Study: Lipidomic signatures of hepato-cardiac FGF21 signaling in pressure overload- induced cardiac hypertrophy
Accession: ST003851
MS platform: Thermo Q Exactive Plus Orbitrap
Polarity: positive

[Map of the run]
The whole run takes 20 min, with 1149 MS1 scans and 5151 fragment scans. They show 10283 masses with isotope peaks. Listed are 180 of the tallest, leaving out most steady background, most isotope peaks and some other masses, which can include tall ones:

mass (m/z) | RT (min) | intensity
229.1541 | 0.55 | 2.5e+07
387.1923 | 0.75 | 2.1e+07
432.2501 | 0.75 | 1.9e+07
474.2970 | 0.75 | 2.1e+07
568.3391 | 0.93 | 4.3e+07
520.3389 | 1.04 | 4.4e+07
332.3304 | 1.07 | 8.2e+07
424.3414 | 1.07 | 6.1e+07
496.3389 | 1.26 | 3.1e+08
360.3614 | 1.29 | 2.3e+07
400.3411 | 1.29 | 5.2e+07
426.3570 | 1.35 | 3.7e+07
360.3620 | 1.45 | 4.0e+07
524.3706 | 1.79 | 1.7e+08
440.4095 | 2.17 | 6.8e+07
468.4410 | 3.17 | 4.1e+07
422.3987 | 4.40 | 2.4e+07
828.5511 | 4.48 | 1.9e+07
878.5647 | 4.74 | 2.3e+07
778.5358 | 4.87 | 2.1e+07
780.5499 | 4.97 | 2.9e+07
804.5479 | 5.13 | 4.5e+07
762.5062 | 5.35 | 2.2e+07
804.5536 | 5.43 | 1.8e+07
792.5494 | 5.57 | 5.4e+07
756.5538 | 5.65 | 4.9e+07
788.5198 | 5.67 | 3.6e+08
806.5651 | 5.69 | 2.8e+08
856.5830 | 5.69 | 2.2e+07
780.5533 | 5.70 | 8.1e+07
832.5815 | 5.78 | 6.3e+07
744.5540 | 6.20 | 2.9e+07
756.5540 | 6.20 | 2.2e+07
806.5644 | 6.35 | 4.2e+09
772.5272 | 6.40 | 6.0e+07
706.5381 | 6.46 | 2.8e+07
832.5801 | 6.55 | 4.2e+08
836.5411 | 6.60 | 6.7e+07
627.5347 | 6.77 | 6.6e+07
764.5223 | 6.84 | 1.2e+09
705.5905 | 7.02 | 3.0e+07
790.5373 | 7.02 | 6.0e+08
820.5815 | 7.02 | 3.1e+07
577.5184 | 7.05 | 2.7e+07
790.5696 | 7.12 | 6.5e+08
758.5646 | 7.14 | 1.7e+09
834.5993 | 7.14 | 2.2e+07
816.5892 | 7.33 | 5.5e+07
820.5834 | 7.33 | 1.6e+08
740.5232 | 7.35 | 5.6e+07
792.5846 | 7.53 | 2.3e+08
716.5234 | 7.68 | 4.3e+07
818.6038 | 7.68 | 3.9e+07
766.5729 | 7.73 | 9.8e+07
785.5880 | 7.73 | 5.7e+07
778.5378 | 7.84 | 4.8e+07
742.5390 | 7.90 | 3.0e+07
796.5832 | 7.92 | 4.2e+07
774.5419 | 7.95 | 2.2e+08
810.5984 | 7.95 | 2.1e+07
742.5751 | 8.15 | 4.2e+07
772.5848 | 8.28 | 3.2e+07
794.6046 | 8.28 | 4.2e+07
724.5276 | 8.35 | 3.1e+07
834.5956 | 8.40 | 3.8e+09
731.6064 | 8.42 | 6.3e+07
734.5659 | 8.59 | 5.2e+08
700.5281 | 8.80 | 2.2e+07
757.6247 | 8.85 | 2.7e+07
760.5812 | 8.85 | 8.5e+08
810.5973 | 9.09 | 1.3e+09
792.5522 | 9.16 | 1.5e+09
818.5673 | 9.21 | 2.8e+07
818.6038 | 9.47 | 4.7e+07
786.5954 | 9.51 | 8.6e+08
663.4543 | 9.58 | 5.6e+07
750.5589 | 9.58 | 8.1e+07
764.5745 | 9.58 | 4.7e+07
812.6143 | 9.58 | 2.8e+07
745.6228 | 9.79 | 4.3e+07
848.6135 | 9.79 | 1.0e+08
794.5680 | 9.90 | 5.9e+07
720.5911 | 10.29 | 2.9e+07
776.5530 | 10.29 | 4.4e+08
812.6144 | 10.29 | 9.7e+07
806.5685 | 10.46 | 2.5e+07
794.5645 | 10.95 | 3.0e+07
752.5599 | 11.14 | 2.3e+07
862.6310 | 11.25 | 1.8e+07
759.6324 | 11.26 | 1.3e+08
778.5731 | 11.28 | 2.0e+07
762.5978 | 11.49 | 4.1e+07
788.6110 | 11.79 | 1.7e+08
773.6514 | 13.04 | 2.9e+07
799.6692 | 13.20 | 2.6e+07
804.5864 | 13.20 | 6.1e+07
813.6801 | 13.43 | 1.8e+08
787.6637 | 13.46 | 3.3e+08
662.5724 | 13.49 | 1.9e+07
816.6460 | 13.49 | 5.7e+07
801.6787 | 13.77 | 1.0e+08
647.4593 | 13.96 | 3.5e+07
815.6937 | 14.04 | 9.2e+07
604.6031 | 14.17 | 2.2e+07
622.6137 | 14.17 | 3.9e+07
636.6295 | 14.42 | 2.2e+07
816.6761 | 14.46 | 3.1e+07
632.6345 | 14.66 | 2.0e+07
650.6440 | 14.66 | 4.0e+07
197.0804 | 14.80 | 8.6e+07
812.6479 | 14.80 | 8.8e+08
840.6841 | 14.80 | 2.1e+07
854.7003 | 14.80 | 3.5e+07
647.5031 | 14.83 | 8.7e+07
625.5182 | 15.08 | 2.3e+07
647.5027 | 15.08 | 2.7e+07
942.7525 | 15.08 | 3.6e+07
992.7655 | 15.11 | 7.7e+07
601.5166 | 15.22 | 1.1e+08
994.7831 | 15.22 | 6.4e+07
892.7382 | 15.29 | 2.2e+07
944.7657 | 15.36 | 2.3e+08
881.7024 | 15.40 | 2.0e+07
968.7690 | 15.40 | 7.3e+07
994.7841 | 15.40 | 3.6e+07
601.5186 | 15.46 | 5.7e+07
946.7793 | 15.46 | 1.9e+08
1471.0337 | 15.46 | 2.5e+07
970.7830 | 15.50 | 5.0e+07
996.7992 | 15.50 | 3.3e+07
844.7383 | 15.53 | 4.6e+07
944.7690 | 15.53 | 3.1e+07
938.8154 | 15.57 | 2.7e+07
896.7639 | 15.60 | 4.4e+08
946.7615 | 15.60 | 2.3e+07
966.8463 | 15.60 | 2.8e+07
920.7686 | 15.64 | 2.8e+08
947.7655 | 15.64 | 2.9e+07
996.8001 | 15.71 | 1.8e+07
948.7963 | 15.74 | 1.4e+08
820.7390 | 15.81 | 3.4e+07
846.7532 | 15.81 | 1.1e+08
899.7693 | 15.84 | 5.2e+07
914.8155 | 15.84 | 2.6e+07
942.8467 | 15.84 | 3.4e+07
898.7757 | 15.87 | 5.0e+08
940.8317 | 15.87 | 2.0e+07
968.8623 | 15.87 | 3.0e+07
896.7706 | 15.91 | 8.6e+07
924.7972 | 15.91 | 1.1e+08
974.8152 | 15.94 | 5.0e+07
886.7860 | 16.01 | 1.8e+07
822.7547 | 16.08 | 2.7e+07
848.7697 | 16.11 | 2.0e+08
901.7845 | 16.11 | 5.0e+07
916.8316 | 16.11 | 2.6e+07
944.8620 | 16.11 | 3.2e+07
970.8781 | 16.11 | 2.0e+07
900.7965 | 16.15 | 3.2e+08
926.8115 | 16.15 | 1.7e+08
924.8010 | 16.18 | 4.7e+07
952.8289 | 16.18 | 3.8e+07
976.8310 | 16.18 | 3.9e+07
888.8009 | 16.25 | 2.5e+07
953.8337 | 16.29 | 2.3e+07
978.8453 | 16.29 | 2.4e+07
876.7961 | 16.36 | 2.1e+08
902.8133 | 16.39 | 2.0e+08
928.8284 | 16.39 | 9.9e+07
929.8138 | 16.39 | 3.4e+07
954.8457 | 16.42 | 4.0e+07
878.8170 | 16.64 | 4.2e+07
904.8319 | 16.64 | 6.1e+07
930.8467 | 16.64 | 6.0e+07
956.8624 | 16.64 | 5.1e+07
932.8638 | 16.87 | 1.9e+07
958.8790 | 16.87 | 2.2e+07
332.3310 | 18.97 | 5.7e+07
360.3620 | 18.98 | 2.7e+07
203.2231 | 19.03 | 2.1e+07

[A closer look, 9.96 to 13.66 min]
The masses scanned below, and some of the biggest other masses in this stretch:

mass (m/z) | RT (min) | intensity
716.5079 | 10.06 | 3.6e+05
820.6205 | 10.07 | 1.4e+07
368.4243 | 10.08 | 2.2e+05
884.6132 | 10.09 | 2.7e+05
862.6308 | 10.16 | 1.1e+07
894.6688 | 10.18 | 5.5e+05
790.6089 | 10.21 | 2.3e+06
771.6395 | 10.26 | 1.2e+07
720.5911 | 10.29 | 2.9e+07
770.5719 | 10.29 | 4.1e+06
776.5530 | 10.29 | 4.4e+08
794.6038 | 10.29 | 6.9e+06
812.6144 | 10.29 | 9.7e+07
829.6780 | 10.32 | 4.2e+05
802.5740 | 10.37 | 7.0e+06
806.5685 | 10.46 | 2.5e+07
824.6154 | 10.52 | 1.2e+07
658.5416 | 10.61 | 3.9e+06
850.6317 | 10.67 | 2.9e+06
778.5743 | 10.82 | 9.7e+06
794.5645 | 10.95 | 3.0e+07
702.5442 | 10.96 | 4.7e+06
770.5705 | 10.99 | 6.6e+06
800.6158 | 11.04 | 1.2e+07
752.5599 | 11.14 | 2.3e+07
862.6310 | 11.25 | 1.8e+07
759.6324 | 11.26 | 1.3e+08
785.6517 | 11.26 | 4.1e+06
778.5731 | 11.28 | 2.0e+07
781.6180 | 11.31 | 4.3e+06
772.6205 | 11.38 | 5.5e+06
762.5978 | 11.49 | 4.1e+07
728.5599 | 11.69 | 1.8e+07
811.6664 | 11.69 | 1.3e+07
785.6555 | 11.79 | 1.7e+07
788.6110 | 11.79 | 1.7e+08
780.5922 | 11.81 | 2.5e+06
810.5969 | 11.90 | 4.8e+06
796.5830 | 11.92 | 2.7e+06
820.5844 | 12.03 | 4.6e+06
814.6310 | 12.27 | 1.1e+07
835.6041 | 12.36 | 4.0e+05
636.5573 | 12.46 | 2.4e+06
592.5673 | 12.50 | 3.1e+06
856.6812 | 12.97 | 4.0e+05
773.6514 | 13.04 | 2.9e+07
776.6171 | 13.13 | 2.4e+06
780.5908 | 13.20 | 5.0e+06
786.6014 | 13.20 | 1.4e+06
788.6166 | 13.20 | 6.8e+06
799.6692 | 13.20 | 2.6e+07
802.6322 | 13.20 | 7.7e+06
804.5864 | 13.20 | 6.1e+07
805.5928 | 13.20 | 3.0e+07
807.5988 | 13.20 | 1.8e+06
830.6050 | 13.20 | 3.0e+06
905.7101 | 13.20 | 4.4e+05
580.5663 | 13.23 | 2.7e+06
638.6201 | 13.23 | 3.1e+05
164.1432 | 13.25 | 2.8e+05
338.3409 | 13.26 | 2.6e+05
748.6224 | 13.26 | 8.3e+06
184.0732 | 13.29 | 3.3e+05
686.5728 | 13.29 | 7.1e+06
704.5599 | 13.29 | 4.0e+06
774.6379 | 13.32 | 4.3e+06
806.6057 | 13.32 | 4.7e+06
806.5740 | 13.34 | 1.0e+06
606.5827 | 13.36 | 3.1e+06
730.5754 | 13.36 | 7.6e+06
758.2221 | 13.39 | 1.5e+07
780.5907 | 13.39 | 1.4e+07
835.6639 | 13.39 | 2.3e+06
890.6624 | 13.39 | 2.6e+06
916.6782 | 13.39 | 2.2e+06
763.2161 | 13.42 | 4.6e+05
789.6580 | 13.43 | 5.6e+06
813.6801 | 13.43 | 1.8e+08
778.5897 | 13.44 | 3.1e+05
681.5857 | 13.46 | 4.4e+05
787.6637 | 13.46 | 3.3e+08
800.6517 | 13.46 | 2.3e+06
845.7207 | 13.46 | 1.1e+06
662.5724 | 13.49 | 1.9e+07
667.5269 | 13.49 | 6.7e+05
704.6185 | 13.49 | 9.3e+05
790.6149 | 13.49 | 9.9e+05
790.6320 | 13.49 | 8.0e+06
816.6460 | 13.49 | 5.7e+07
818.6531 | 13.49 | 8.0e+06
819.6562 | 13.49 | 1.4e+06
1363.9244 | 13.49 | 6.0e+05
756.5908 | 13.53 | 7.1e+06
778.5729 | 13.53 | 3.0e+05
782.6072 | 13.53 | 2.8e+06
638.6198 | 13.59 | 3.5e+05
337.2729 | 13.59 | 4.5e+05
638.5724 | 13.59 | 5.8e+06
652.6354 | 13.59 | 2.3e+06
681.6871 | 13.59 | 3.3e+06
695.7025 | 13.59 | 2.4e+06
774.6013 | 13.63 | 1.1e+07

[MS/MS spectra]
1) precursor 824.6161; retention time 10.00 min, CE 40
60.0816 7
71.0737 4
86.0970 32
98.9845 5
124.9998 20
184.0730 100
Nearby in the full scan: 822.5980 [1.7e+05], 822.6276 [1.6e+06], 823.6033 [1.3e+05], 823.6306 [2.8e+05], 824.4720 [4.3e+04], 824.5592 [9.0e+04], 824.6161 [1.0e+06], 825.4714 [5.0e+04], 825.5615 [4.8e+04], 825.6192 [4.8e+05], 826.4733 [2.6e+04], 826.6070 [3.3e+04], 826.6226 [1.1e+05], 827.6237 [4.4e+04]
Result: Composition C47H87NO8P+; not identified further. Likely class: Glycerophospholipids.
Annotated peaks:
184.0730 C5H15NO4P+
124.9998 C2H6O4P+
98.9845 H4O4P+
86.0970 C5H12N+
60.0816 C3H10N+

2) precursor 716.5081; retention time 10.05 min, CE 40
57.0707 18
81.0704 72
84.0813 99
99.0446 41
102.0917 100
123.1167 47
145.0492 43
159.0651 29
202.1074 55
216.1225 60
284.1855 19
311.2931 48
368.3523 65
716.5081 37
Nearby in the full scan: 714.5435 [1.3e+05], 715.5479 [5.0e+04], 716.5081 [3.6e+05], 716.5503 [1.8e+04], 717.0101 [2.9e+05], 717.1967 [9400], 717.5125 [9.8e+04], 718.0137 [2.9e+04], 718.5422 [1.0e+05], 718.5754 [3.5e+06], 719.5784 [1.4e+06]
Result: Fragments with one fitting formula: 123.1167 C9H15+, 99.0446 C5H7O2+, 84.0813 C5H10N+, 81.0704 C6H9+, 57.0707 C4H9+. Possible markers: 84.0813 (lysine or pipecolate immonium).

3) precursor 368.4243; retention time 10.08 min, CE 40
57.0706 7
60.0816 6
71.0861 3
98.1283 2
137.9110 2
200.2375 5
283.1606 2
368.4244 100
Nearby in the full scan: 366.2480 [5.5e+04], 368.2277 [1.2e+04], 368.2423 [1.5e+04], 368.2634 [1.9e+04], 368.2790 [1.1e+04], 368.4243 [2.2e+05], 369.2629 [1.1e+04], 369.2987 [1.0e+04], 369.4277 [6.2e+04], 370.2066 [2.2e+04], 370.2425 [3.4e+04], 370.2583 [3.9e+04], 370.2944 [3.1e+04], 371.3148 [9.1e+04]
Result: Composition C25H54N+; not identified further. Likely class: Organonitrogen compounds.
Annotated peaks:
368.4244 C25H54N+ (precursor)
200.2375 C13H30N+
71.0861 C5H11+
60.0816 C3H10N+
57.0706 C4H9+

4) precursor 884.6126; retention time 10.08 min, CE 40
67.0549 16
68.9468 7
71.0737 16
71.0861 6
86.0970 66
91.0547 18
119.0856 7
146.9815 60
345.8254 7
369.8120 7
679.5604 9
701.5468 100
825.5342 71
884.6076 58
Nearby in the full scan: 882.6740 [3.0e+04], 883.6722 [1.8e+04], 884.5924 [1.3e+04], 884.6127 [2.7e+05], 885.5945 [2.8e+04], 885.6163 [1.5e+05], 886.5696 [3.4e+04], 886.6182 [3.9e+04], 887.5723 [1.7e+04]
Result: Fragments with one fitting formula: 119.0856 C9H11+, 91.0547 C7H7+, 86.0970 C5H12N+, 71.0861 C5H11+, 67.0549 C5H7+. Possible markers: 91.0547 (benzyl or tropylium), 86.0970 (leucine or isoleucine immonium). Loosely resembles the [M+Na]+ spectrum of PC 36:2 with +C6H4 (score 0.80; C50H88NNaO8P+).

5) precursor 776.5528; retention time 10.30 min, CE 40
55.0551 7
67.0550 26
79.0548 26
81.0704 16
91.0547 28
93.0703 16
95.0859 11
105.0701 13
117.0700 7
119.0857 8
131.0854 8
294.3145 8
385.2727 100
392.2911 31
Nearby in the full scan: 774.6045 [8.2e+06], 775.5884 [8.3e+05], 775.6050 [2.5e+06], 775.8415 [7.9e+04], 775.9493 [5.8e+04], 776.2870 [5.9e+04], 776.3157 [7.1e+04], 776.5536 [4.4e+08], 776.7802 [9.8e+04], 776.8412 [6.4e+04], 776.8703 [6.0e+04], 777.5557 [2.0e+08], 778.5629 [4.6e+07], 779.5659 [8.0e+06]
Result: Best ion formula, uncertain: C45H79NO7P+. Likely class: Glycerophospholipids.
Annotated peaks:
392.2911 C24H40O4+•
131.0854 C10H11+
119.0857 C9H11+
117.0700 C9H9+
105.0701 C8H9+
95.0859 C7H11+
93.0703 C7H9+
91.0547 C7H7+
81.0704 C6H9+
79.0548 C6H7+
67.0550 C5H7+
55.0551 C4H7+

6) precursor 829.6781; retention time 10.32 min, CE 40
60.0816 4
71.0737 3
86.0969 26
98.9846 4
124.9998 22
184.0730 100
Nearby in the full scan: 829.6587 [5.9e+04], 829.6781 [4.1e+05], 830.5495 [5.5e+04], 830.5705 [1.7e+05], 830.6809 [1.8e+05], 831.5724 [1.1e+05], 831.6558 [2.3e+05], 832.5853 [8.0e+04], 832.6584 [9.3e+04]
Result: Best ion formula, uncertain: C47H94N2O7P+.
Annotated peaks:
184.0730 C5H15NO4P+
124.9998 C2H6O4P+
86.0969 C5H12N+

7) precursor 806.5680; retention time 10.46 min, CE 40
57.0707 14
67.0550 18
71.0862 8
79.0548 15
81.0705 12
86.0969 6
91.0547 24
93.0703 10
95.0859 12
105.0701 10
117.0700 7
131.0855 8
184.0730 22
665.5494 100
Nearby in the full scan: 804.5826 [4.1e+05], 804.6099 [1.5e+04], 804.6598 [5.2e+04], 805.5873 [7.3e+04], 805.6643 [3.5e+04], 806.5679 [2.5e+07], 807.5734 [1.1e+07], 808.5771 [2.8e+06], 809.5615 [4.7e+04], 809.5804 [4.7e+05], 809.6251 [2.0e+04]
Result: Composition C46H81NO8P+; not identified further. Likely class: Glycerophospholipids.
Annotated peaks:
184.0730 C5H15NO4P+
131.0855 C10H11+
117.0700 C9H9+
105.0701 C8H9+
95.0859 C7H11+
93.0703 C7H9+
91.0547 C7H7+
86.0969 C5H12N+
81.0705 C6H9+
79.0548 C6H7+
71.0862 C5H11+
67.0550 C5H7+
57.0707 C4H9+

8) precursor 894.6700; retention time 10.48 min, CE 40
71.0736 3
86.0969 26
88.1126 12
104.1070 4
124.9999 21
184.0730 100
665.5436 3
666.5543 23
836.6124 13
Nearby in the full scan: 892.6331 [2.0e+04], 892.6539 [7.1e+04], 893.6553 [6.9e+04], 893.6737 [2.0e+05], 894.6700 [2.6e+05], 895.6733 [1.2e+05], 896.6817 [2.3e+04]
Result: Fragments with one fitting formula: 88.1126 C5H14N+, 86.0969 C5H12N+.

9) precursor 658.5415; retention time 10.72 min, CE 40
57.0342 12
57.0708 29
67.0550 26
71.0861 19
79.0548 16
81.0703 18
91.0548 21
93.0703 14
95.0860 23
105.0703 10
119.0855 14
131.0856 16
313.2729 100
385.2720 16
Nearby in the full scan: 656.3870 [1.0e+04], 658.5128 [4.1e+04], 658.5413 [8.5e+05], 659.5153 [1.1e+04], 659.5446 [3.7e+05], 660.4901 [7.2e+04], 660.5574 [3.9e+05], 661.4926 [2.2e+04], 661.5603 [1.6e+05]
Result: Ion C41H72NO5+, likely [M+NH4]+ of C41H68O5; structure open.
Annotated peaks:
313.2729 C19H37O3+
131.0856 C10H11+
119.0855 C9H11+
105.0703 C8H9+
95.0860 C7H11+
93.0703 C7H9+
91.0548 C7H7+
81.0703 C6H9+
79.0548 C6H7+
71.0861 C5H11+
67.0550 C5H7+
57.0708 C4H9+
57.0342 C3H5O+

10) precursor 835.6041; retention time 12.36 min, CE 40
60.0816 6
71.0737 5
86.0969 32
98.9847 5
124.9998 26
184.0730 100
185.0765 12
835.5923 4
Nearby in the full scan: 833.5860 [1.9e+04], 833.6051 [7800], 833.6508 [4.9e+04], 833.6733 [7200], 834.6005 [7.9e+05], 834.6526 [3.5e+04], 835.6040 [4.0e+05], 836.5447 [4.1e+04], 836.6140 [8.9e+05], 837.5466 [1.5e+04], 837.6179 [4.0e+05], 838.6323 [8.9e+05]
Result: [M+H]+ of PC 40:6, C48H84NO8P. The selected precursor is its M+1 isotope peak.

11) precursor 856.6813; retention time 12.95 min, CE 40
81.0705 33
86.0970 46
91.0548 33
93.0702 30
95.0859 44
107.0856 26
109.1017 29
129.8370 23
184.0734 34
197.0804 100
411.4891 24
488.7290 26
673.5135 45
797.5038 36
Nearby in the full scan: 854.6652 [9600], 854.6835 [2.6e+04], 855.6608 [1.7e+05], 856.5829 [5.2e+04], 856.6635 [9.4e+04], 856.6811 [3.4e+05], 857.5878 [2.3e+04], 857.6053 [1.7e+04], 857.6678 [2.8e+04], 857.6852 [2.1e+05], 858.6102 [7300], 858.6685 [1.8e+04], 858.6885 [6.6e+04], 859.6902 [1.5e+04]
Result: Fragments with one fitting formula: 109.1017 C8H13+, 107.0856 C8H11+, 95.0859 C7H11+, 93.0702 C7H9+, 91.0548 C7H7+, 86.0970 C5H12N+, 81.0705 C6H9+. Possible markers: 91.0548 (benzyl or tropylium).

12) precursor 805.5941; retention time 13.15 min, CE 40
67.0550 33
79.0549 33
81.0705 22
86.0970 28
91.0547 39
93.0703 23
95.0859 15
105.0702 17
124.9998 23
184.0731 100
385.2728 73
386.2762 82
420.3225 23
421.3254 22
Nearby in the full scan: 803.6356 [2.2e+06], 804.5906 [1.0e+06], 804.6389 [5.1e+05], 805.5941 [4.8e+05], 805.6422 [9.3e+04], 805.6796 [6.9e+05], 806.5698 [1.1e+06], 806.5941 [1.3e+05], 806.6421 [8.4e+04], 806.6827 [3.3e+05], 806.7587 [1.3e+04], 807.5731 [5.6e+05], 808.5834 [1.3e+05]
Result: Composition C47H83NO7P+; not identified further. Likely class: Glycerophospholipids. The selected precursor is its M+1 isotope peak. The spectrum may be mixed.

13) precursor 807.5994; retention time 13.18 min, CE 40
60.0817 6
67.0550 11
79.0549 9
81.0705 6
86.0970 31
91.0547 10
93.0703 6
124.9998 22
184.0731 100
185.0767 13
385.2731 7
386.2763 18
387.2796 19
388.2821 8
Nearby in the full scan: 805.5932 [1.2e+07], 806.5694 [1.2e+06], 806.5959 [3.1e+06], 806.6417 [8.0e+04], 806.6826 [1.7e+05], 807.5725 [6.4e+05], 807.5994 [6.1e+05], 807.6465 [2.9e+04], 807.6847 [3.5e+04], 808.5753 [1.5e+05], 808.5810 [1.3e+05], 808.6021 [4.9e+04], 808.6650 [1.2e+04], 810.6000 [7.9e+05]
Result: Best ion formula, uncertain: C46H84N2O7P+. Another ion of the same compound would help confirm this. The spectrum may be mixed.
Annotated peaks:
184.0731 C5H15NO4P+
124.9998 C2H6O4P+
93.0703 C7H9+
91.0547 C7H7+
86.0970 C5H12N+
81.0705 C6H9+
79.0549 C6H7+
67.0550 C5H7+
60.0817 C3H10N+

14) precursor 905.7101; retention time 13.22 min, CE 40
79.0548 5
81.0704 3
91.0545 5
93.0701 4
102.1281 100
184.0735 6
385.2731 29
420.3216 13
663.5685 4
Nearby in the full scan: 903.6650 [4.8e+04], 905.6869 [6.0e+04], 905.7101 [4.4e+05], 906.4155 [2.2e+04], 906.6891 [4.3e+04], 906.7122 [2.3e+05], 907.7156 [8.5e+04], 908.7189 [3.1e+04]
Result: Fragments with one fitting formula: 102.1281 C6H16N+, 91.0545 C7H7+, 79.0548 C6H7+.

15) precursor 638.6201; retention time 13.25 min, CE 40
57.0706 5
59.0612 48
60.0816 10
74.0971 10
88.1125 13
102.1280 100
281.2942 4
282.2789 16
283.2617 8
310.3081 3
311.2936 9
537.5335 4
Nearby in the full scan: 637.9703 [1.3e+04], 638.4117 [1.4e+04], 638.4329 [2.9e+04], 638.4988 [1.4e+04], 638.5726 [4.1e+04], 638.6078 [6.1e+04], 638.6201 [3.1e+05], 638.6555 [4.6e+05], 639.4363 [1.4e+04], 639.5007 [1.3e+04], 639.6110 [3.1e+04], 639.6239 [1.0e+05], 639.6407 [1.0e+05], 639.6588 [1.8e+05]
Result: Fragments with one fitting formula: 102.1280 C6H16N+, 88.1125 C5H14N+, 74.0971 C4H12N+, 60.0816 C3H10N+, 59.0612 C2H7N2+. The spectrum may be mixed.

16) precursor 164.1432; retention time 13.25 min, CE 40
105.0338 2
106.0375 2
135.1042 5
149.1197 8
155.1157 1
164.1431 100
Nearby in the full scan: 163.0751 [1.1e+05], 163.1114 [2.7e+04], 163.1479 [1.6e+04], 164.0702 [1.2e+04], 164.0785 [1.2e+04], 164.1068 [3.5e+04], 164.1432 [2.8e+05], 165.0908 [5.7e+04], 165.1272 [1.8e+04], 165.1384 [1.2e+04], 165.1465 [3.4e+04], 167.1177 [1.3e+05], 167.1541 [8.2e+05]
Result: Composition C11H18N+; not identified further.
Annotated peaks:
164.1431 C11H18N+ (precursor)
149.1197 C10H15N+•
135.1042 C9H13N+•

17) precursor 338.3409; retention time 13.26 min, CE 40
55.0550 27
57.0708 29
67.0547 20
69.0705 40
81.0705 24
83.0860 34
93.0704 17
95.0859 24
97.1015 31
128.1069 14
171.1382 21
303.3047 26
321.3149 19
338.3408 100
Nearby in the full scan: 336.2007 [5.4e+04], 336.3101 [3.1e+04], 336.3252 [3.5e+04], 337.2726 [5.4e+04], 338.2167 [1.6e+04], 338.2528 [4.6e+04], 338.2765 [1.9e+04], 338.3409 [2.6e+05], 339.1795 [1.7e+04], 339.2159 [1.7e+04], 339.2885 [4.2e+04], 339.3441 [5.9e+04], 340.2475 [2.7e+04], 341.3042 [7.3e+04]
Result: [M+H]+ of FA 22:1 amide, C22H43NO.
Annotated peaks:
338.3408 C22H44NO+ (precursor)
321.3149 C22H41O+ loss of NH3
303.3047 C22H39+ loss of H2O + NH3
128.1069 C7H14NO+
97.1015 C7H13+
95.0859 C7H11+
93.0704 C7H9+
83.0860 C6H11+
81.0705 C6H9+
69.0705 C5H9+
67.0547 C5H7+
57.0708 C4H9+
55.0550 C4H7+

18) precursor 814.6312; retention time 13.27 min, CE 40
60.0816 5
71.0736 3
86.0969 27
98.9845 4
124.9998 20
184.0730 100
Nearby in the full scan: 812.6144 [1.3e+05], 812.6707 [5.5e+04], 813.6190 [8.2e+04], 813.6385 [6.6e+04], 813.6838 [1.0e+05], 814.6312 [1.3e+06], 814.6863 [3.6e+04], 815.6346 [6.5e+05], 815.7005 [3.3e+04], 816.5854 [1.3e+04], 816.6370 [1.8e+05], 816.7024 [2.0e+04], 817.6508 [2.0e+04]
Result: PC 38:2, C46H88NO8P, [M+H]+; phosphatidylcholine by its class-specific fragments. Sum composition; the individual chains are not resolved.
Annotated peaks:
184.0730 C5H15NO4P+
124.9998 C2H6O4P+
98.9845 H4O4P+
86.0969 C5H12N+
60.0816 C3H10N+

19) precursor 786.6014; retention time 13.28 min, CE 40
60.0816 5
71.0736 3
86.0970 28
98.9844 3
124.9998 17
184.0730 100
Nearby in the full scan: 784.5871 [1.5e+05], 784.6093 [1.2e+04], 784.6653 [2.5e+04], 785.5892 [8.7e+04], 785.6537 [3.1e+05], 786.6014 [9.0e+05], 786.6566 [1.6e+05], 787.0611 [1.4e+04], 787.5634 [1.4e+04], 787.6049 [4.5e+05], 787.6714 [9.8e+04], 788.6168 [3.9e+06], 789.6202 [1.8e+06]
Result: Lipid: PC 36:2 (C44H84NO8P, [M+H]+). Sum composition; the individual chains are not resolved.
Annotated peaks:
184.0730 C5H15NO4P+
124.9998 C2H6O4P+
86.0970 C5H12N+
60.0816 C3H10N+

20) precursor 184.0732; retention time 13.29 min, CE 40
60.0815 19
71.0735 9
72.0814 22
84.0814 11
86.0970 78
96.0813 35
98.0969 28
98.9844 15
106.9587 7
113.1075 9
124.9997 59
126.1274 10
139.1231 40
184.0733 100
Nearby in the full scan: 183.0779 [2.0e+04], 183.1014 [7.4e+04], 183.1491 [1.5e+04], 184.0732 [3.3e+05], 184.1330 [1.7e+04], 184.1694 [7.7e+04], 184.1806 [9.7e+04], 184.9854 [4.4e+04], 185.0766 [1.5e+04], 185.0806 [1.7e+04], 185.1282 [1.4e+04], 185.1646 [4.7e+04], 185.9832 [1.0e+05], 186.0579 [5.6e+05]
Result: Composition C5H15NO4P+; not identified further. Likely class: Organonitrogen compounds. Possibly formed in the source.
Annotated peaks:
184.0733 C5H15NO4P+ (precursor)
124.9997 C2H6O4P+ loss of C3H9N
98.9844 H4O4P+ loss of C5H11N
86.0970 C5H12N+ loss of H3PO4
84.0814 C5H10N+
72.0814 C4H10N+
60.0815 C3H10N+

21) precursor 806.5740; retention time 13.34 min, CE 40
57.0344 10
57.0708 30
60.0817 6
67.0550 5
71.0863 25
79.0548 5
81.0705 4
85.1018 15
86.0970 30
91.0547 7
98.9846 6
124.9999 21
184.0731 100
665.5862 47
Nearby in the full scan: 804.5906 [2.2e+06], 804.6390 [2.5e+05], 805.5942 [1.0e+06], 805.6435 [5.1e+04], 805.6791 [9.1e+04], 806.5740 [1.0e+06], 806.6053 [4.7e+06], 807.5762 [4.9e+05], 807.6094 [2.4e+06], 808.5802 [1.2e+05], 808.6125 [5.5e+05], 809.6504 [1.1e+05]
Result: A weak lead: PC 38:6, C46H80NO8P, [M+H]+. This scan alone may not settle the call. The spectrum may be mixed.
Annotated peaks:
665.5862 C45H77O3+
184.0731 C5H15NO4P+
124.9999 C2H6O4P+
98.9846 H4O4P+
91.0547 C7H7+
86.0970 C5H12N+
85.1018 C6H13+
81.0705 C6H9+
79.0548 C6H7+
71.0863 C5H11+
67.0550 C5H7+
60.0817 C3H10N+
57.0708 C4H9+
57.0344 C3H5O+

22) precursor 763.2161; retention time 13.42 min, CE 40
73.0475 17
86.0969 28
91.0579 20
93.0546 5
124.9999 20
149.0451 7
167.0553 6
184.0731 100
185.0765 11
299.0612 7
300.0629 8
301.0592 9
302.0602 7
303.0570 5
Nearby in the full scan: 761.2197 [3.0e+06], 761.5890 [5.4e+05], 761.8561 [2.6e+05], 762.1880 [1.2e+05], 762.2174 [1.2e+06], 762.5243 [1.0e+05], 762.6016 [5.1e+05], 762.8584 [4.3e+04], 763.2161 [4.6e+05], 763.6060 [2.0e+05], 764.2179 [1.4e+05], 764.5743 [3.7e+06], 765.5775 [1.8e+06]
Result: Fragments with one fitting formula: 93.0546 C3H9O3+, 86.0969 C5H12N+.

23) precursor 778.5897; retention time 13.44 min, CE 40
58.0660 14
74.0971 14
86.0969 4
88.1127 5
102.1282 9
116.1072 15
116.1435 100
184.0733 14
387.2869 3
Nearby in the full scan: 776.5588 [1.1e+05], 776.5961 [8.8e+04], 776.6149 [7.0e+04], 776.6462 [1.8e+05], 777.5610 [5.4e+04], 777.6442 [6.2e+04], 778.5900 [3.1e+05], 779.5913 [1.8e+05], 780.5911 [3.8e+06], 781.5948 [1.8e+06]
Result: Fragments with one fitting formula: 116.1435 C7H18N+, 102.1282 C6H16N+, 74.0971 C4H12N+, 58.0660 C3H8N+.

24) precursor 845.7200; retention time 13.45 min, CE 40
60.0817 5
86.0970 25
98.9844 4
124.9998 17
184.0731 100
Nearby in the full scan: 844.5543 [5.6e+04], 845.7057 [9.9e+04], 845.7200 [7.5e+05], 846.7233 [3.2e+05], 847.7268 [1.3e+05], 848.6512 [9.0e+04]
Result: Fragments with one fitting formula: 86.0970 C5H12N+, 60.0817 C3H10N+.

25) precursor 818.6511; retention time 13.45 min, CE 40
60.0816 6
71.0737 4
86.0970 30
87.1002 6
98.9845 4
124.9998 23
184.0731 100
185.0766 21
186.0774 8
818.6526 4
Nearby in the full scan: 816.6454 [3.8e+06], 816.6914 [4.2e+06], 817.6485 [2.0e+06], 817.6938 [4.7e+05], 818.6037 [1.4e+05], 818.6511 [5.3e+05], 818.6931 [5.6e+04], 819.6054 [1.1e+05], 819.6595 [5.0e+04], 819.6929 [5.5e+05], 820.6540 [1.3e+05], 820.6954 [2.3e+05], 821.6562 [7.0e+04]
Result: Likely the lipid PC 38:1 (C46H90NO8P, [M+H]+). The selected precursor is its M+2 isotope peak.

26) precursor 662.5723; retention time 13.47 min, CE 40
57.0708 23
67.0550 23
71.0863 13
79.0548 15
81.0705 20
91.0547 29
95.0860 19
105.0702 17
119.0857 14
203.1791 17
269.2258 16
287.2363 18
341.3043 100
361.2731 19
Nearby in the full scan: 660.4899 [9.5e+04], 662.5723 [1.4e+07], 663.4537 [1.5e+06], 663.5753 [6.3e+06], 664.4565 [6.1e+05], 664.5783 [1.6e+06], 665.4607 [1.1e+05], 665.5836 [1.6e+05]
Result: [M+NH4]+ of DG 18:0_20:4, C41H72O5 (rule-based lipid annotation).
Annotated peaks:
361.2731 C23H37O3+
341.3043 C21H41O3+
287.2363 C20H31O+
269.2258 C20H29+
203.1791 C15H23+
119.0857 C9H11+
105.0702 C8H9+
95.0860 C7H11+
91.0547 C7H7+
81.0705 C6H9+
79.0548 C6H7+
71.0863 C5H11+
67.0550 C5H7+
57.0708 C4H9+

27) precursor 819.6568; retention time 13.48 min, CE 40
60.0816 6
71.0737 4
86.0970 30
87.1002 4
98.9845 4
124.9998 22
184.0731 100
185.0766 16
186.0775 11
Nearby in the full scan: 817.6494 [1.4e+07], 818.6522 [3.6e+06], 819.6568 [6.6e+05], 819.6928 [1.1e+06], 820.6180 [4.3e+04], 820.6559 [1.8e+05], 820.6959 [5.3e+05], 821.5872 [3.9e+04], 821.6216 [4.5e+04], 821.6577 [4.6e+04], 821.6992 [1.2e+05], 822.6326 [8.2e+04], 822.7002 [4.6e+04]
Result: Ion C45H92N2O8P+, likely [M+NH4]+ of C45H88NO8P; structure open. The spectrum may be mixed.
Annotated peaks:
184.0731 C5H15NO4P+
124.9998 C2H6O4P+
86.0970 C5H12N+
60.0816 C3H10N+

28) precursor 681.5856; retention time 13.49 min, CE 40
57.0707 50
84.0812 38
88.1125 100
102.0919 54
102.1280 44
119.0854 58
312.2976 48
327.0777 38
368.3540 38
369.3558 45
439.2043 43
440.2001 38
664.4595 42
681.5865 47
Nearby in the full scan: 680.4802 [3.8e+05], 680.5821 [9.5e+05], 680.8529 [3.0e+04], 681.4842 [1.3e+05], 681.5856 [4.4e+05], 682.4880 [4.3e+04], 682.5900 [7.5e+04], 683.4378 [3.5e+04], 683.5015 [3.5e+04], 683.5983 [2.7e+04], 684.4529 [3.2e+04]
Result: Fragments with one fitting formula: 119.0854 C9H11+, 102.1280 C6H16N+, 102.0919 C5H12NO+, 88.1125 C5H14N+, 84.0812 C5H10N+, 57.0707 C4H9+. Possible markers: 84.0812 (lysine or pipecolate immonium).

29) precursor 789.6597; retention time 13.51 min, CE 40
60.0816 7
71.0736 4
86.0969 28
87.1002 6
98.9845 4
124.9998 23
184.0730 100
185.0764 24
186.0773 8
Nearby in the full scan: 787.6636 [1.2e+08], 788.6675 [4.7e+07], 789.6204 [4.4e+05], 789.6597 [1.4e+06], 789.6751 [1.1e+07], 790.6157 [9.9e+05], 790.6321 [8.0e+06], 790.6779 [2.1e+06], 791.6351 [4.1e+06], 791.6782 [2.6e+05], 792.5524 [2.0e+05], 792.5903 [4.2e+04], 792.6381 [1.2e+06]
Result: Fragments with one fitting formula: 86.0969 C5H12N+, 60.0816 C3H10N+. The spectrum may be mixed.

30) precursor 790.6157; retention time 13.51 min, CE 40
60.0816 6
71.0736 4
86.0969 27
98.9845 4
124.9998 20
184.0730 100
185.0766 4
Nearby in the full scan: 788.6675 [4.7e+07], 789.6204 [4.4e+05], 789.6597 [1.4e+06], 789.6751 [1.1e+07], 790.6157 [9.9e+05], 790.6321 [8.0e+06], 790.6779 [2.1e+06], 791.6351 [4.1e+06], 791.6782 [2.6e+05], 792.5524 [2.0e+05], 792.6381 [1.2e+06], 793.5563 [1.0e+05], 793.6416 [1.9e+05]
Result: Fragments with one fitting formula: 86.0969 C5H12N+, 60.0816 C3H10N+. The spectrum may be mixed.

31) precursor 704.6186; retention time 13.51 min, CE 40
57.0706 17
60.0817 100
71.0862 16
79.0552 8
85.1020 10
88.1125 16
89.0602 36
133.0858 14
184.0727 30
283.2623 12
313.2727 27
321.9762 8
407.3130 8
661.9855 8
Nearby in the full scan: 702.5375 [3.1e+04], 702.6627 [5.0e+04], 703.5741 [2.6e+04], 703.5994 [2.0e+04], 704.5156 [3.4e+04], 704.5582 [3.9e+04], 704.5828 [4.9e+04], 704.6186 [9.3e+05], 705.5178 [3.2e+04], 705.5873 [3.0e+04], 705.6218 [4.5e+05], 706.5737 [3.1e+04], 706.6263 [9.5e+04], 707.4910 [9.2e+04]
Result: Fragments with one fitting formula: 89.0602 C4H9O2+, 88.1125 C5H14N+, 85.1020 C6H13+, 79.0552 C6H7+, 71.0862 C5H11+, 60.0817 C3H10N+, 57.0706 C4H9+. Possible markers: 89.0602 (polyethylene glycol unit).

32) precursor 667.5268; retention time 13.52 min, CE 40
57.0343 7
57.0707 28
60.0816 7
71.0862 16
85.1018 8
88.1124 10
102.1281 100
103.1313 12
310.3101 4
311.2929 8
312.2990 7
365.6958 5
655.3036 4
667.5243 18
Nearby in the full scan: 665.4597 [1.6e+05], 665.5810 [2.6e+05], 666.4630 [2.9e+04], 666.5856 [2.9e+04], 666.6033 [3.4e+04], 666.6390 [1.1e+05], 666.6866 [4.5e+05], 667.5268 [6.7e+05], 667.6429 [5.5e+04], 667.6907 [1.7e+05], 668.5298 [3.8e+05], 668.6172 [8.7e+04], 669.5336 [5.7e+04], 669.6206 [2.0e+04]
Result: Elutes with scan 26, and the two masses fit one molecule, C41H72O5, as [M+NH4]+ there and [M+Na]+ here. That would make the ion C41H72NaO5+.

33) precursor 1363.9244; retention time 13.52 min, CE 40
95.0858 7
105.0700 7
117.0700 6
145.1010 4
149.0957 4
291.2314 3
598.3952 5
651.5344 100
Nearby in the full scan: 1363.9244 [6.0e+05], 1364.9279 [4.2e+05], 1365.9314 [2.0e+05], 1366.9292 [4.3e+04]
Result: Fragments with one fitting formula: 117.0700 C9H9+, 105.0700 C8H9+, 95.0858 C7H11+.

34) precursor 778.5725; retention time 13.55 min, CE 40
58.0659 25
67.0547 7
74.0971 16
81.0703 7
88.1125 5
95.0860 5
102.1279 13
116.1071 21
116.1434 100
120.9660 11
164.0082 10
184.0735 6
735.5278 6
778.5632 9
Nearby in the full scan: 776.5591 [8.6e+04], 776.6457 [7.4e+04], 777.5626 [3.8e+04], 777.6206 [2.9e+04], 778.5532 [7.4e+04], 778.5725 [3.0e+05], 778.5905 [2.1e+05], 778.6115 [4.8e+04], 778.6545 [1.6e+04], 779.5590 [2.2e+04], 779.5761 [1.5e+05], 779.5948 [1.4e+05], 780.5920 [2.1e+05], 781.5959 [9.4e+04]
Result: Likely the lipid PE O-38:3 (C43H82NO7P, [M+Na]+). Another ion of the same compound would help confirm this. The spectrum may be mixed.
Annotated peaks:
735.5278 C41H77NaO7P+ loss of C2H5N
164.0082 C2H8NNaO4P+
116.1434 C7H18N+
116.1071 C6H14NO+
102.1279 C6H16N+
95.0860 C7H11+
88.1125 C5H14N+
81.0703 C6H9+
74.0971 C4H12N+
67.0547 C5H7+
58.0659 C3H8N+

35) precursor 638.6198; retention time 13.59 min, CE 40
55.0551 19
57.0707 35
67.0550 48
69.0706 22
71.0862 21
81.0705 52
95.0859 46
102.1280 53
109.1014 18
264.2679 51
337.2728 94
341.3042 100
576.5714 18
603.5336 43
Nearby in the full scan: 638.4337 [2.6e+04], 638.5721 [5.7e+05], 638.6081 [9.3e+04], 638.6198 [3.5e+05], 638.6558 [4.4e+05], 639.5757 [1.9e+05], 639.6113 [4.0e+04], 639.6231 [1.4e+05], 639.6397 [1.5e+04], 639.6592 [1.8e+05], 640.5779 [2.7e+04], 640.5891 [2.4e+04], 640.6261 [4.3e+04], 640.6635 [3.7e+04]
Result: Fragments with one fitting formula: 109.1014 C8H13+, 102.1280 C6H16N+, 95.0859 C7H11+, 81.0705 C6H9+, 71.0862 C5H11+, 69.0706 C5H9+, 67.0550 C5H7+, 57.0707 C4H9+, 55.0551 C4H7+. The spectrum may be mixed.

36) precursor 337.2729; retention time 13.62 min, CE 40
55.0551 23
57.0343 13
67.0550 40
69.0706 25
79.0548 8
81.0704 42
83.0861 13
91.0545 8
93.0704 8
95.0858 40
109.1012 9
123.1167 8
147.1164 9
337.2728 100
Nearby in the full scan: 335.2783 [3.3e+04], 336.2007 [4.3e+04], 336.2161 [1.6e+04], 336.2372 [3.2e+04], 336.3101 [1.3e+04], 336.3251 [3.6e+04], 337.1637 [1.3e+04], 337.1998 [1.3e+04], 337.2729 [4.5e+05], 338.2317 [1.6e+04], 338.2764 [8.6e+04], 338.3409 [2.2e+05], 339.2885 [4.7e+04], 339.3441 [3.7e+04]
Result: Likely the lipid MG 18:2 (C21H38O4, [M+H-H2O]+).
Annotated peaks:
337.2728 C21H37O3+ (precursor)
147.1164 C11H15+
123.1167 C9H15+
109.1012 C8H13+
95.0858 C7H11+
93.0704 C7H9+
91.0545 C7H7+
83.0861 C6H11+
81.0704 C6H9+
79.0548 C6H7+
69.0706 C5H9+
67.0550 C5H7+
57.0343 C3H5O+
55.0551 C4H7+

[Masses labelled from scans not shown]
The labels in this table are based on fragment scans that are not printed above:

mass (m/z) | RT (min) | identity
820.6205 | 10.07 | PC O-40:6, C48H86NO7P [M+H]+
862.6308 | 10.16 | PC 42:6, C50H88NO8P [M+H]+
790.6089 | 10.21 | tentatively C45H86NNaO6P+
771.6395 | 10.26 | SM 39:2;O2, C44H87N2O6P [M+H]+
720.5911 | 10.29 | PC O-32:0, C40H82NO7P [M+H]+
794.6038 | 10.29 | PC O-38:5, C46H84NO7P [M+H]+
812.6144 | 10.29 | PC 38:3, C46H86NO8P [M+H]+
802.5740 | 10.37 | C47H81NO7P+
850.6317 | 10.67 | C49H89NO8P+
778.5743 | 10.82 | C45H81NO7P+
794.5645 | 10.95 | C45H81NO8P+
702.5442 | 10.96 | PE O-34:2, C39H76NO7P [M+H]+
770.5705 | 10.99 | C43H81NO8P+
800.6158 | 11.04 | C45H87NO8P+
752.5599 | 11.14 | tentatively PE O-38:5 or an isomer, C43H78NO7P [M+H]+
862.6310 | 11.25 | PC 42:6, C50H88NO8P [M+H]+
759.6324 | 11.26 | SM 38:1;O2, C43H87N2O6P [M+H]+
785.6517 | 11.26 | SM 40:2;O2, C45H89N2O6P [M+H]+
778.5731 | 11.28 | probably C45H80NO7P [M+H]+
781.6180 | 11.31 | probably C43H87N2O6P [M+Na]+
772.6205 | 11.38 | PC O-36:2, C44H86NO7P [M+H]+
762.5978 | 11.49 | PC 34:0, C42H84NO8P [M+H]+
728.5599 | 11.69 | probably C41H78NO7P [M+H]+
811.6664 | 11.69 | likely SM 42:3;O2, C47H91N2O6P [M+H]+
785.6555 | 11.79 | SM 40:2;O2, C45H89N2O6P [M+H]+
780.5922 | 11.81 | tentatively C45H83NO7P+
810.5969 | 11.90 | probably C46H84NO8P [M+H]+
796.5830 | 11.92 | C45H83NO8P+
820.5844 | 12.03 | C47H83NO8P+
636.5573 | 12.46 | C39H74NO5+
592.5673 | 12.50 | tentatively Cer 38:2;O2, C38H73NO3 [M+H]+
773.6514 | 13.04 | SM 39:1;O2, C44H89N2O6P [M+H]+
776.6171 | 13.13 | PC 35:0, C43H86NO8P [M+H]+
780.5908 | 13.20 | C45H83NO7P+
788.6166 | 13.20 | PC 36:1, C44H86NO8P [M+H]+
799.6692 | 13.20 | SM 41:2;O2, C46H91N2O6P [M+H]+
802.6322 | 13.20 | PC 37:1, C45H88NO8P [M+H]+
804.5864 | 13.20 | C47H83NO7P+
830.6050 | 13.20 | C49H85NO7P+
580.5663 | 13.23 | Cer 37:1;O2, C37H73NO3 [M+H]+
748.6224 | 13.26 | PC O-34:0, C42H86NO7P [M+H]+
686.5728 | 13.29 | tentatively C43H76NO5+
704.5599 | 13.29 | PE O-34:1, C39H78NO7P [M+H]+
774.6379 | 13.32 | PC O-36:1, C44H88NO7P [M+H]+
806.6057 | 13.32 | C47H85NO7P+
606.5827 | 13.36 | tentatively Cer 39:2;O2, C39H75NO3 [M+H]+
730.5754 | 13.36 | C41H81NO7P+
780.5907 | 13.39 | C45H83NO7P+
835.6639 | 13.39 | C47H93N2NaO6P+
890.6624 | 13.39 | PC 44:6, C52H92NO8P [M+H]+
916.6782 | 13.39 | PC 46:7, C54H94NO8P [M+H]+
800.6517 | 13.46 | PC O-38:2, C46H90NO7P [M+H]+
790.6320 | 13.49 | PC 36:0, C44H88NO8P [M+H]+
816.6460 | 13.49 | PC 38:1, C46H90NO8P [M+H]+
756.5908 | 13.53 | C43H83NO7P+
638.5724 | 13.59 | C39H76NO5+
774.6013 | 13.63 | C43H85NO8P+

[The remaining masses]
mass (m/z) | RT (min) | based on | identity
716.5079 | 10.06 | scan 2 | unlabelled
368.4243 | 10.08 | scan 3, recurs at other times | C25H54N+ (perhaps background, or a peak's tail)
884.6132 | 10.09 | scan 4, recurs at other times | unlabelled (perhaps background, or a peak's tail)
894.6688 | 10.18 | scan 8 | unlabelled
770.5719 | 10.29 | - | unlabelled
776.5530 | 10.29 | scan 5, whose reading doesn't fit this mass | unlabelled
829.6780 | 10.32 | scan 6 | tentatively C47H94N2O7P+
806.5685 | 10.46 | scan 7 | C46H81NO8P+
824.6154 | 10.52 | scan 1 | C47H87NO8P+
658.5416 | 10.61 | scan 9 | probably C41H68O5 [M+NH4]+
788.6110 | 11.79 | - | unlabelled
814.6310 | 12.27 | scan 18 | PC 38:2, C46H88NO8P [M+H]+
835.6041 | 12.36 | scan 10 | perhaps an isotope peak of C48H85NO8P+
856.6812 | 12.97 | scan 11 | unlabelled
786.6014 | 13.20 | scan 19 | PC 36:2, C44H84NO8P [M+H]+
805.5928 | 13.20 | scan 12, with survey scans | probably an isotope peak of 804.5864
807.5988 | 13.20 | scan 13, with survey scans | probably an isotope peak of 804.5864, and not the ion that its scan alone suggests
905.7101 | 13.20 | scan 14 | unlabelled
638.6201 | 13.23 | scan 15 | unlabelled
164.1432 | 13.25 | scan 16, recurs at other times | C11H18N+ (perhaps background, or a peak's tail)
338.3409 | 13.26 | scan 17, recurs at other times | FA 22:1 amide, C22H43NO [M+H]+, usually a lab contaminant (perhaps background, or a peak's tail)
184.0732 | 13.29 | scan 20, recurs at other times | C5H15NO4P+ (perhaps background, or a peak's tail)
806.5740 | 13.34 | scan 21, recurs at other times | tentatively PC 38:6, C46H80NO8P [M+H]+ (the spectrum may be mixed) (perhaps background, or a peak's tail)
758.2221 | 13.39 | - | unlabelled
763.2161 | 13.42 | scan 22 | unlabelled
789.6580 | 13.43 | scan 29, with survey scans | probably an isotope peak of 787.6637
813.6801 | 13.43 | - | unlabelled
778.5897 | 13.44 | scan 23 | unlabelled
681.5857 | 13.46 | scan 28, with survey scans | probably an isotope peak of 680.5820
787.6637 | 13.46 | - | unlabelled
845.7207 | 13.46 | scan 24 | unlabelled
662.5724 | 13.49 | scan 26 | DG 18:0_20:4, C41H72O5 [M+NH4]+
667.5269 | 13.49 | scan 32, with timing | probably [M+Na]+ of the molecule that gives 662.5724 (DG 18:0_20:4)
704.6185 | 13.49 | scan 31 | unlabelled
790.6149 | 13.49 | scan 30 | unlabelled
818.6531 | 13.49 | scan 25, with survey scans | probably an isotope peak of 816.6460
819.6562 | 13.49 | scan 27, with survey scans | probably an isotope peak of 816.6460, and not the ion that its scan alone suggests
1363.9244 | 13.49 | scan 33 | unlabelled
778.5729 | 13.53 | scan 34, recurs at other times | likely PE O-38:3, C43H82NO7P [M+Na]+ (the spectrum may be mixed) (perhaps background, or a peak's tail)
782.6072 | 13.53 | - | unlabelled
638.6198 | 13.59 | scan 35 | unlabelled
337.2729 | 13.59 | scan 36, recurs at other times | likely MG 18:2, C21H38O4 [M+H-H2O]+ (perhaps background, or a peak's tail)
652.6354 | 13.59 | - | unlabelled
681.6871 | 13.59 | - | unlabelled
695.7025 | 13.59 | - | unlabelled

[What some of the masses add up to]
- At 13.49 min, 2 masses probably come from one molecule, DG 18:0_20:4 (C41H72O5): 662.5724 [M+NH4]+ and 667.5269 [M+Na]+.